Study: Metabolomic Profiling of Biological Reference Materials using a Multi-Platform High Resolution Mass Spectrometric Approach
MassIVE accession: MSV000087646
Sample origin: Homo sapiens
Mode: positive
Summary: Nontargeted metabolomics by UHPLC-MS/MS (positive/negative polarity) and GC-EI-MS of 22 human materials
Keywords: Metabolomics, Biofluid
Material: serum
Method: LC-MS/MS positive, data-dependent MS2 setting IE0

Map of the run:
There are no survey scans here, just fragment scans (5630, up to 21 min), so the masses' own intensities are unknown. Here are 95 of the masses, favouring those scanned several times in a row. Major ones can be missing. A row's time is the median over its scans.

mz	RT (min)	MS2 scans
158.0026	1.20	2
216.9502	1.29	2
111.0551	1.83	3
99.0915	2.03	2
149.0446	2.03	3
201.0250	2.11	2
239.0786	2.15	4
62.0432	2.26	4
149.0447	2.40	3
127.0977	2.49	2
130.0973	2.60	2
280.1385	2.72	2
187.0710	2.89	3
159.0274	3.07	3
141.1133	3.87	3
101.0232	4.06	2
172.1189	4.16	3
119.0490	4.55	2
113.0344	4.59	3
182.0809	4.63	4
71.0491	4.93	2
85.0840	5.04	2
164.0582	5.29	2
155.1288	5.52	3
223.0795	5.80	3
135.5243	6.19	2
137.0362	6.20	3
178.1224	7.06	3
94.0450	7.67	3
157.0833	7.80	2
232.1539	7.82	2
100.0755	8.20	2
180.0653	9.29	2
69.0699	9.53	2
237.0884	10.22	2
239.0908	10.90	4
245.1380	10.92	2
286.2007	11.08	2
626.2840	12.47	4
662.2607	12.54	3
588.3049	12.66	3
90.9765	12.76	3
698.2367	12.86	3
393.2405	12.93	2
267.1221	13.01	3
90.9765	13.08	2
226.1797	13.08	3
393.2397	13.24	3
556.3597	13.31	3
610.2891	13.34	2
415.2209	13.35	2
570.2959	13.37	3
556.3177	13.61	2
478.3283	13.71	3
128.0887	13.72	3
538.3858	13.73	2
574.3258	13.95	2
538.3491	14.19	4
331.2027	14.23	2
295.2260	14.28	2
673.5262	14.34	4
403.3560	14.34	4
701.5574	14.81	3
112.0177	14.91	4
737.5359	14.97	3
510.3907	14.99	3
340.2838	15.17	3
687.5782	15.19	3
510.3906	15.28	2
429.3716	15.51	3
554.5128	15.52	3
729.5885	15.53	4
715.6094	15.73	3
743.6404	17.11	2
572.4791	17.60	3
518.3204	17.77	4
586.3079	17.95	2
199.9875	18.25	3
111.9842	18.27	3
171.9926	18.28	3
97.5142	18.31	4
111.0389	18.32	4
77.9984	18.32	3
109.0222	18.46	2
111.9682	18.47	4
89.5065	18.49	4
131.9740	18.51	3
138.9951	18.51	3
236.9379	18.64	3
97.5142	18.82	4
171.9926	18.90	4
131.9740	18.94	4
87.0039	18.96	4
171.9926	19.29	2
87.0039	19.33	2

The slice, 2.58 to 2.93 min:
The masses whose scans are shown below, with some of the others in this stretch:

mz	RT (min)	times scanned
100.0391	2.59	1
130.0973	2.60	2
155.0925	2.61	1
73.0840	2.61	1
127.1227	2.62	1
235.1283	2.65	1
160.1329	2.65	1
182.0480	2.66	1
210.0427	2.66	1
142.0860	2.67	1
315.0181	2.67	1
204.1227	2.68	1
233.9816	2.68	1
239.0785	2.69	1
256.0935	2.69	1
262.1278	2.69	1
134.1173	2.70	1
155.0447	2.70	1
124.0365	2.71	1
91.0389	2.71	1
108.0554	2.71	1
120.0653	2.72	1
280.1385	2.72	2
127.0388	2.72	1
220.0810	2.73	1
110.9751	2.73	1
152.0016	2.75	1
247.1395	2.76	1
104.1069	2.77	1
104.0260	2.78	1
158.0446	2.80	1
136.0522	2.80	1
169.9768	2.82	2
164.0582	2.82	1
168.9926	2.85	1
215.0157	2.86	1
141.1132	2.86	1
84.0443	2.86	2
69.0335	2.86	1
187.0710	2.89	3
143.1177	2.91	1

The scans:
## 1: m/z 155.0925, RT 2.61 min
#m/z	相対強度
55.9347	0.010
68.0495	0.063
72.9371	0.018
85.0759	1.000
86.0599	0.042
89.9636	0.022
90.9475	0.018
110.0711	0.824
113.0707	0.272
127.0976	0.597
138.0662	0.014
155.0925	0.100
C6H11N4O+; most likely C6H10N4O as [M+H]+. No structure assigned. Estimated probability 0.73.
Peaks:
155.0925 C6H11N4O+ precursor
127.0976 C5H11N4+ loss of CO
113.0707 C5H9N2O+ loss of CH2N2
110.0711 C5H8N3+ loss of CH3NO
86.0599 C4H8NO+ loss of C2H3N3
85.0759 C4H9N2+ loss of C2H2N2O
68.0495 C4H6N+ loss of C2H5N3O

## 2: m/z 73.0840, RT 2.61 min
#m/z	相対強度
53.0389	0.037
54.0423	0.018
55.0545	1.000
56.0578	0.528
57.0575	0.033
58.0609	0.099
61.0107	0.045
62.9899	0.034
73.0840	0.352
Composition C4H10N+; not identified further. The selected precursor is its M+1 isotope peak. Estimated probability 0.98.

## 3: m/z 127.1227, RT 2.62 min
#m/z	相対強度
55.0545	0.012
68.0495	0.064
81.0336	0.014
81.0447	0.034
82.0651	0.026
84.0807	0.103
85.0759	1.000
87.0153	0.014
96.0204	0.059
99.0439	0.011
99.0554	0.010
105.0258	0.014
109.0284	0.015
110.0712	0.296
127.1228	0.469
[M+H]+ of C7H14N2, probably N,N'-Diisopropylcarbodiimide, CC(C)N=C=NC(C)C. Estimated probability 0.72. Likely class: Organonitrogen compounds.
Peaks:
127.1228 C7H15N2+ precursor
85.0759 C4H9N2+ loss of C3H6
84.0807 C5H10N+ loss of C2H5N
68.0495 C4H6N+ loss of C3H9N
Candidates for C7H14N2 [M+H]+, with the chance of each:
N,N'-Diisopropylcarbodiimide, CC(C)N=C=NC(C)C: 72%
something else: 28%

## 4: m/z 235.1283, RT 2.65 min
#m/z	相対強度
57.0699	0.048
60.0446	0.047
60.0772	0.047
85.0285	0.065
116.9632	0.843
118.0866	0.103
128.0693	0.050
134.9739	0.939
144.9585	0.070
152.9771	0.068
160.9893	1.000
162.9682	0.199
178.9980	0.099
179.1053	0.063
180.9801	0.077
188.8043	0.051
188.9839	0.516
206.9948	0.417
Ion formula probably C9H19N2O5+. Another ion of the same compound would help confirm this. Some main peaks are unassigned, so the spectrum may be mixed.

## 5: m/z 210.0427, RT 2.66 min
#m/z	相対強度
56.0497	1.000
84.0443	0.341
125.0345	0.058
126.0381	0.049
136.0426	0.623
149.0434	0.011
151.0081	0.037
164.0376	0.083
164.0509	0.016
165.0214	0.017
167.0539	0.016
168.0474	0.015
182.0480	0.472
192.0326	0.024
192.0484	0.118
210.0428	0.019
C6H12NO5S+; most likely C6H11NO5S as [M+H]+. No structure assigned. Estimated probability 0.97.
Peaks:
210.0428 C6H12NO5S+ precursor
182.0480 C5H12NO4S+ loss of CO
164.0376 C5H10NO3S+ loss of CH2O2
136.0426 C4H10NO2S+ loss of C2H2O3
84.0443 C4H6NO+
56.0497 C3H6N+
Candidates for C6H11NO5S [M+H]+, with the chance of each:
2-formamido-4-methylsulfonylbutanoic acid, CS(=O)(=O)CCC(NC=O)C(=O)O (in silico): 22%
something else: 78%

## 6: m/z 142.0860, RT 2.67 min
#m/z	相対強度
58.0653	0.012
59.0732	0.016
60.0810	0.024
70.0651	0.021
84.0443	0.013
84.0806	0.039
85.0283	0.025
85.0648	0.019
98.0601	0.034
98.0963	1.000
Composition C7H12NO2+; not identified further. Estimated probability 0.99.
Peaks:
98.0963 C6H12N+ loss of CO2

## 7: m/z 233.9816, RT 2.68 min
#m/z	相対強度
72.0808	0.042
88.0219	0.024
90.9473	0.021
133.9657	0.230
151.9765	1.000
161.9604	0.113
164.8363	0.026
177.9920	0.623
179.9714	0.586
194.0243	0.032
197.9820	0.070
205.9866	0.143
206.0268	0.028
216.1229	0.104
Likely inorganic or metal-containing ion. Estimated probability 0.80.

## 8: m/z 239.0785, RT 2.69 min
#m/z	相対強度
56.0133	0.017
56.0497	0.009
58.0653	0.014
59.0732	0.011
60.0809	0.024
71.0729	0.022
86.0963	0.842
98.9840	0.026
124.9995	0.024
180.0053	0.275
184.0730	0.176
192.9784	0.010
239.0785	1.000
Ion formula probably C9H16KN2O3+. Another ion of the same compound would help confirm this. Estimated probability 0.71.
Peaks:
239.0785 C9H16KN2O3+ precursor
180.0053 C6H7KNO3+ loss of C3H9N
86.0963 C5H12N+

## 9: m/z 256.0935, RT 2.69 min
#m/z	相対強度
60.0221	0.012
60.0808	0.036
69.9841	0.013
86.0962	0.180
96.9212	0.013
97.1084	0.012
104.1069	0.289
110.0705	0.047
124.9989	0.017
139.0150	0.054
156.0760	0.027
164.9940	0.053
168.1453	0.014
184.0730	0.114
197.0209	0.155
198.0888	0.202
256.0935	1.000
Ion formula probably C8H19NO6P+. Estimated probability 0.69.
Peaks:
256.0935 C8H19NO6P+ precursor
198.0888 C6H17NO4P+ loss of C2H2O2
197.0209 C5H10O6P+ loss of C3H9N
184.0730 C5H15NO4P+ loss of C3H4O2
139.0150 C3H8O4P+
124.9989 C2H6O4P+
104.1069 C5H14NO+
86.0962 C5H12N+
60.0808 C3H10N+

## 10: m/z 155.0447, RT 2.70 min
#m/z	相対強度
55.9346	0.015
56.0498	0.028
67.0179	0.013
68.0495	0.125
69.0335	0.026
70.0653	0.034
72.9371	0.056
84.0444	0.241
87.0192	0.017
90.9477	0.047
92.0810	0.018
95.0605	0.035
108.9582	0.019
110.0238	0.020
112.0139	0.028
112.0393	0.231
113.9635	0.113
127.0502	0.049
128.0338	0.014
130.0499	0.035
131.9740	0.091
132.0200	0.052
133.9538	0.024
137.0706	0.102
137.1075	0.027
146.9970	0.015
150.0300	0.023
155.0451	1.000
C6H7N2O3+; most likely C6H6N2O3 as [M+H]+. No structure assigned. Estimated probability 0.70.
Peaks:
155.0451 C6H7N2O3+ precursor
128.0338 C5H6NO3+ loss of HCN
127.0502 C5H7N2O2+ loss of CO
112.0393 C5H6NO2+ loss of HNCO
110.0238 C5H4NO2+ loss of CH3NO
87.0192 C2H3N2O2+ loss of C4H4O
84.0444 C4H6NO+ loss of C2HNO2
69.0335 C4H5O+ loss of C2H2N2O2
68.0495 C4H6N+ loss of C2HNO3
67.0179 C4H3O+ loss of C2H4N2O2
56.0498 C3H6N+ loss of C3HNO3
Candidates for C6H6N2O3 [M+H]+, with the chance of each:
2-(2,4-dioxo-1H-pyrimidin-5-yl)acetaldehyde, O=CCc1c[nH]c(=O)[nH]c1=O: 11%
something else: 89%

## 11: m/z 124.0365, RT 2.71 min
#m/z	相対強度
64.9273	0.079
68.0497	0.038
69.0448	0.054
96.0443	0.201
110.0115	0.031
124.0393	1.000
Small ions: 68.0497 C4H6N+.

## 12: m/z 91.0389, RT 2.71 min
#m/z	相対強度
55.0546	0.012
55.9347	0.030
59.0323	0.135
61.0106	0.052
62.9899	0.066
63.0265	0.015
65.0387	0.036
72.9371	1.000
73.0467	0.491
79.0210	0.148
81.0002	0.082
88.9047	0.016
Composition C3H7O3+; not identified further. This scan alone may not settle the call.

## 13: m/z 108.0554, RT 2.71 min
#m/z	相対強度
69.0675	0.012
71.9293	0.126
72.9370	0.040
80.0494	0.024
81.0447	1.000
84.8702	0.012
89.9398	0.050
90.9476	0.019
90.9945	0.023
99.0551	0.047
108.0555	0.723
C5H6N3+; most likely C5H5N3 as [M+H]+. No structure assigned. Estimated probability 0.89.
Peaks:
108.0555 C5H6N3+ precursor
81.0447 C4H5N2+ loss of HCN
Candidates for C5H5N3 [M+H]+, with the chance of each:
2-(1H-pyrazol-5-yl)acetonitrile, N#CCc1ccn[nH]1: 7%
2-(1H-imidazol-5-yl)acetonitrile, N#CCc1cnc[nH]1: 7%
something else: 86%

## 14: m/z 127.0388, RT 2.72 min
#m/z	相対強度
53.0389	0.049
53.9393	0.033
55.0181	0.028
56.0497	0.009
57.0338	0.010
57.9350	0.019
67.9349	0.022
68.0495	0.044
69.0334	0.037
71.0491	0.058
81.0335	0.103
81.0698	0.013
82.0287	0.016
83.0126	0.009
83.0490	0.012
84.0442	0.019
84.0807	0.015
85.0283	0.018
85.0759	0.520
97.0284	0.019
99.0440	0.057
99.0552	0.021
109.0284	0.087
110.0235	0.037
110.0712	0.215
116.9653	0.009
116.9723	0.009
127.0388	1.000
Composition C6H7O3+; not identified further.

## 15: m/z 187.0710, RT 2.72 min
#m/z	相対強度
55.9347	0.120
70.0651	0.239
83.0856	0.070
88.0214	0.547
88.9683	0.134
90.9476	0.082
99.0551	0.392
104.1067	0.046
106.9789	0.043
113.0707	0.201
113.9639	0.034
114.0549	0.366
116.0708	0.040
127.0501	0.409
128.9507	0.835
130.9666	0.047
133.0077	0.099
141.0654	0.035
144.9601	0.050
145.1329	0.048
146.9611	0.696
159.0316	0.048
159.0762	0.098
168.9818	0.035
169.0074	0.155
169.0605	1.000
C7H11N2O4+; most likely C7H10N2O4 as [M+H]+. No structure assigned. Estimated probability 0.75.
Peaks:
169.0605 C7H9N2O3+ loss of H2O
159.0762 C6H11N2O3+ loss of CO
127.0501 C5H7N2O2+ loss of C2H4O2
116.0708 C5H10NO2+ loss of C2HNO2
114.0549 C5H8NO2+ loss of C2H3NO2
113.0707 C5H9N2O+ loss of C2H2O3
99.0551 C4H7N2O+ loss of C3H4O3
83.0856 C6H11+
70.0651 C4H8N+
Candidates for C7H10N2O4 [M+H]+, with the chance of each:
aspartyl-alanyl-diketopiperazine, CC1NC(=O)C(CC(=O)O)NC1=O: 18%
something else: 82%

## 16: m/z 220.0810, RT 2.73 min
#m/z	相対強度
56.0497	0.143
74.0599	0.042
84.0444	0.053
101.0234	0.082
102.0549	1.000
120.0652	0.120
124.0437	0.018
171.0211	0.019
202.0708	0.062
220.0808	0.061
[M+H]+ of O-succinyl-homoserine (C8H13NO6); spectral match. NC(CCOC(=O)CCC(=O)O)C(=O)O No standard was run, so an isomer is possible. Compound class: Organic acids and derivatives > Carboxylic acids and derivatives.
Peaks:
220.0808 C8H14NO6+ precursor
202.0708 C8H12NO5+ loss of H2O
120.0652 C4H10NO3+ (*OCCC(N)C(=O)O)
102.0549 C4H8NO2+ (*CCC(N)C(=O)O)
101.0234 C4H5O3+ (*C(=O)CCC(=O)O)
84.0444 C4H6NO+
74.0599 C3H8NO+
56.0497 C3H6N+

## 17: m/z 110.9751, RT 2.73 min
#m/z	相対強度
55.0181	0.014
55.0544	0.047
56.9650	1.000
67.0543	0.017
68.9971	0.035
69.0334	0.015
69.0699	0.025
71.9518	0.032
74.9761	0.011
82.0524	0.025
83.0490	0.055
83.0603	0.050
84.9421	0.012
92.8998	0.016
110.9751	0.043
Likely calcium adduct ion: CaC3H3O2+. Estimated probability 0.67.

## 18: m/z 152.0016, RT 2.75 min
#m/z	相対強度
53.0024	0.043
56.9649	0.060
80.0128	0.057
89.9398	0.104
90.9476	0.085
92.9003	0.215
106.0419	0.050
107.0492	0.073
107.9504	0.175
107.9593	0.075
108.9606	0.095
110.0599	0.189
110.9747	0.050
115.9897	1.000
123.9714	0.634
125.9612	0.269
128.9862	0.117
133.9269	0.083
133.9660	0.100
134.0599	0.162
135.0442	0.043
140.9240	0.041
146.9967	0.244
Likely inorganic or metal-containing ion. Estimated probability 0.80.

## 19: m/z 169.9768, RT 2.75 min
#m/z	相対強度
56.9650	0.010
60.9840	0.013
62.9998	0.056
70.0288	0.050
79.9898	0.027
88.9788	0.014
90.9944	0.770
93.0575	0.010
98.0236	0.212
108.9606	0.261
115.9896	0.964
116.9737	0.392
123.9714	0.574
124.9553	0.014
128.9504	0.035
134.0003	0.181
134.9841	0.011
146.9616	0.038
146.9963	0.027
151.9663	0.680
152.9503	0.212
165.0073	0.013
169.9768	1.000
C4H6Cl2NO2+; most likely C4H5Cl2NO2 as [M+H]+. No structure assigned. Estimated probability 0.84.
Peaks:
169.9768 C4H6Cl2NO2+ precursor
152.9503 C4H3Cl2O2+ loss of NH3
151.9663 C4H4Cl2NO+ loss of H2O
134.0003 C4H5ClNO2+ loss of HCl
123.9714 C3H4Cl2N+ loss of CH2O2
115.9896 C4H3ClNO+
108.9606 C3H3Cl2+ loss of CH3NO2
90.9944 C3H4ClO+ loss of CH2ClNO
70.0288 C3H4NO+ loss of CH2Cl2O
62.9998 C2H4Cl+
Candidates for C4H5Cl2NO2 [M+H]+, with the chance of each:
O=C1NC(O)C(Cl)C1Cl (in silico): 12%
something else: 88%

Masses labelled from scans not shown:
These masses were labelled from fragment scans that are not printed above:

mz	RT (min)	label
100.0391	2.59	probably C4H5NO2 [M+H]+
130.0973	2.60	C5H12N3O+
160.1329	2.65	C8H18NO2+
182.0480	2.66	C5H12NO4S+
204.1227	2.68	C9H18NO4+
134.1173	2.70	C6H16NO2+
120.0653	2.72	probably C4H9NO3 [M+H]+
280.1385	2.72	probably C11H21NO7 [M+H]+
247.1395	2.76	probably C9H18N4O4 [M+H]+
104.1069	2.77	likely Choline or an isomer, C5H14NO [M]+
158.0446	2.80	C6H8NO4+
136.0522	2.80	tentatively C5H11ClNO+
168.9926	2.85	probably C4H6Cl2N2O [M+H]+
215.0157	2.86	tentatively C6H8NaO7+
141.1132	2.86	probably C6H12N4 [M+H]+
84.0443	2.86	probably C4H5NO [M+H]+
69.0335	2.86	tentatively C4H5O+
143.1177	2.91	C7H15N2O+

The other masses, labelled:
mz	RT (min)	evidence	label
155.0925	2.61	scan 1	probably C6H10N4O [M+H]+
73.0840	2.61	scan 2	perhaps an isotope peak of C4H10N+
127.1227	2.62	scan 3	likely N,N'-Diisopropylcarbodiimide, C7H14N2 [M+H]+, usually a lab contaminant
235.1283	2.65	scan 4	tentatively C9H19N2O5+ (the spectrum may be mixed)
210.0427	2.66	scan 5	probably C6H11NO5S [M+H]+
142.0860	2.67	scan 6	C7H12NO2+
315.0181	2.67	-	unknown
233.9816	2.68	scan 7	probably an inorganic or metal-containing ion
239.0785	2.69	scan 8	tentatively C9H16KN2O3+
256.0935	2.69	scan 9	tentatively C8H19NO6P+
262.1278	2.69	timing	probably [M+H-H2O]+ of the molecule that gives 280.1385 (C11H21NO7)
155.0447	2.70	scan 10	probably C6H6N2O3 [M+H]+
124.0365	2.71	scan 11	unknown
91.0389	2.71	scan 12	probably C3H7O3+
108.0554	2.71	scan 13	probably C5H5N3 [M+H]+
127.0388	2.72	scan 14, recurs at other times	probably C6H7O3+ (perhaps background, or a peak's tail)
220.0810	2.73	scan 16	putatively O-succinyl-homoserine, C8H13NO6 [M+H]+
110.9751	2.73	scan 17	probably a calcium adduct ion
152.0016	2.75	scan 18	probably an inorganic or metal-containing ion
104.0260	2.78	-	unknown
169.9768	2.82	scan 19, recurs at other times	probably C4H5Cl2NO2 [M+H]+ (perhaps background, or a peak's tail)
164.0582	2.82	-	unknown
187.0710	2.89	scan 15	probably C7H10N2O4 [M+H]+

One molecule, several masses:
- At 2.72 min, 2 masses probably come from one molecule, C11H21NO7: 280.1385 [M+H]+ and 262.1278 [M+H-H2O]+.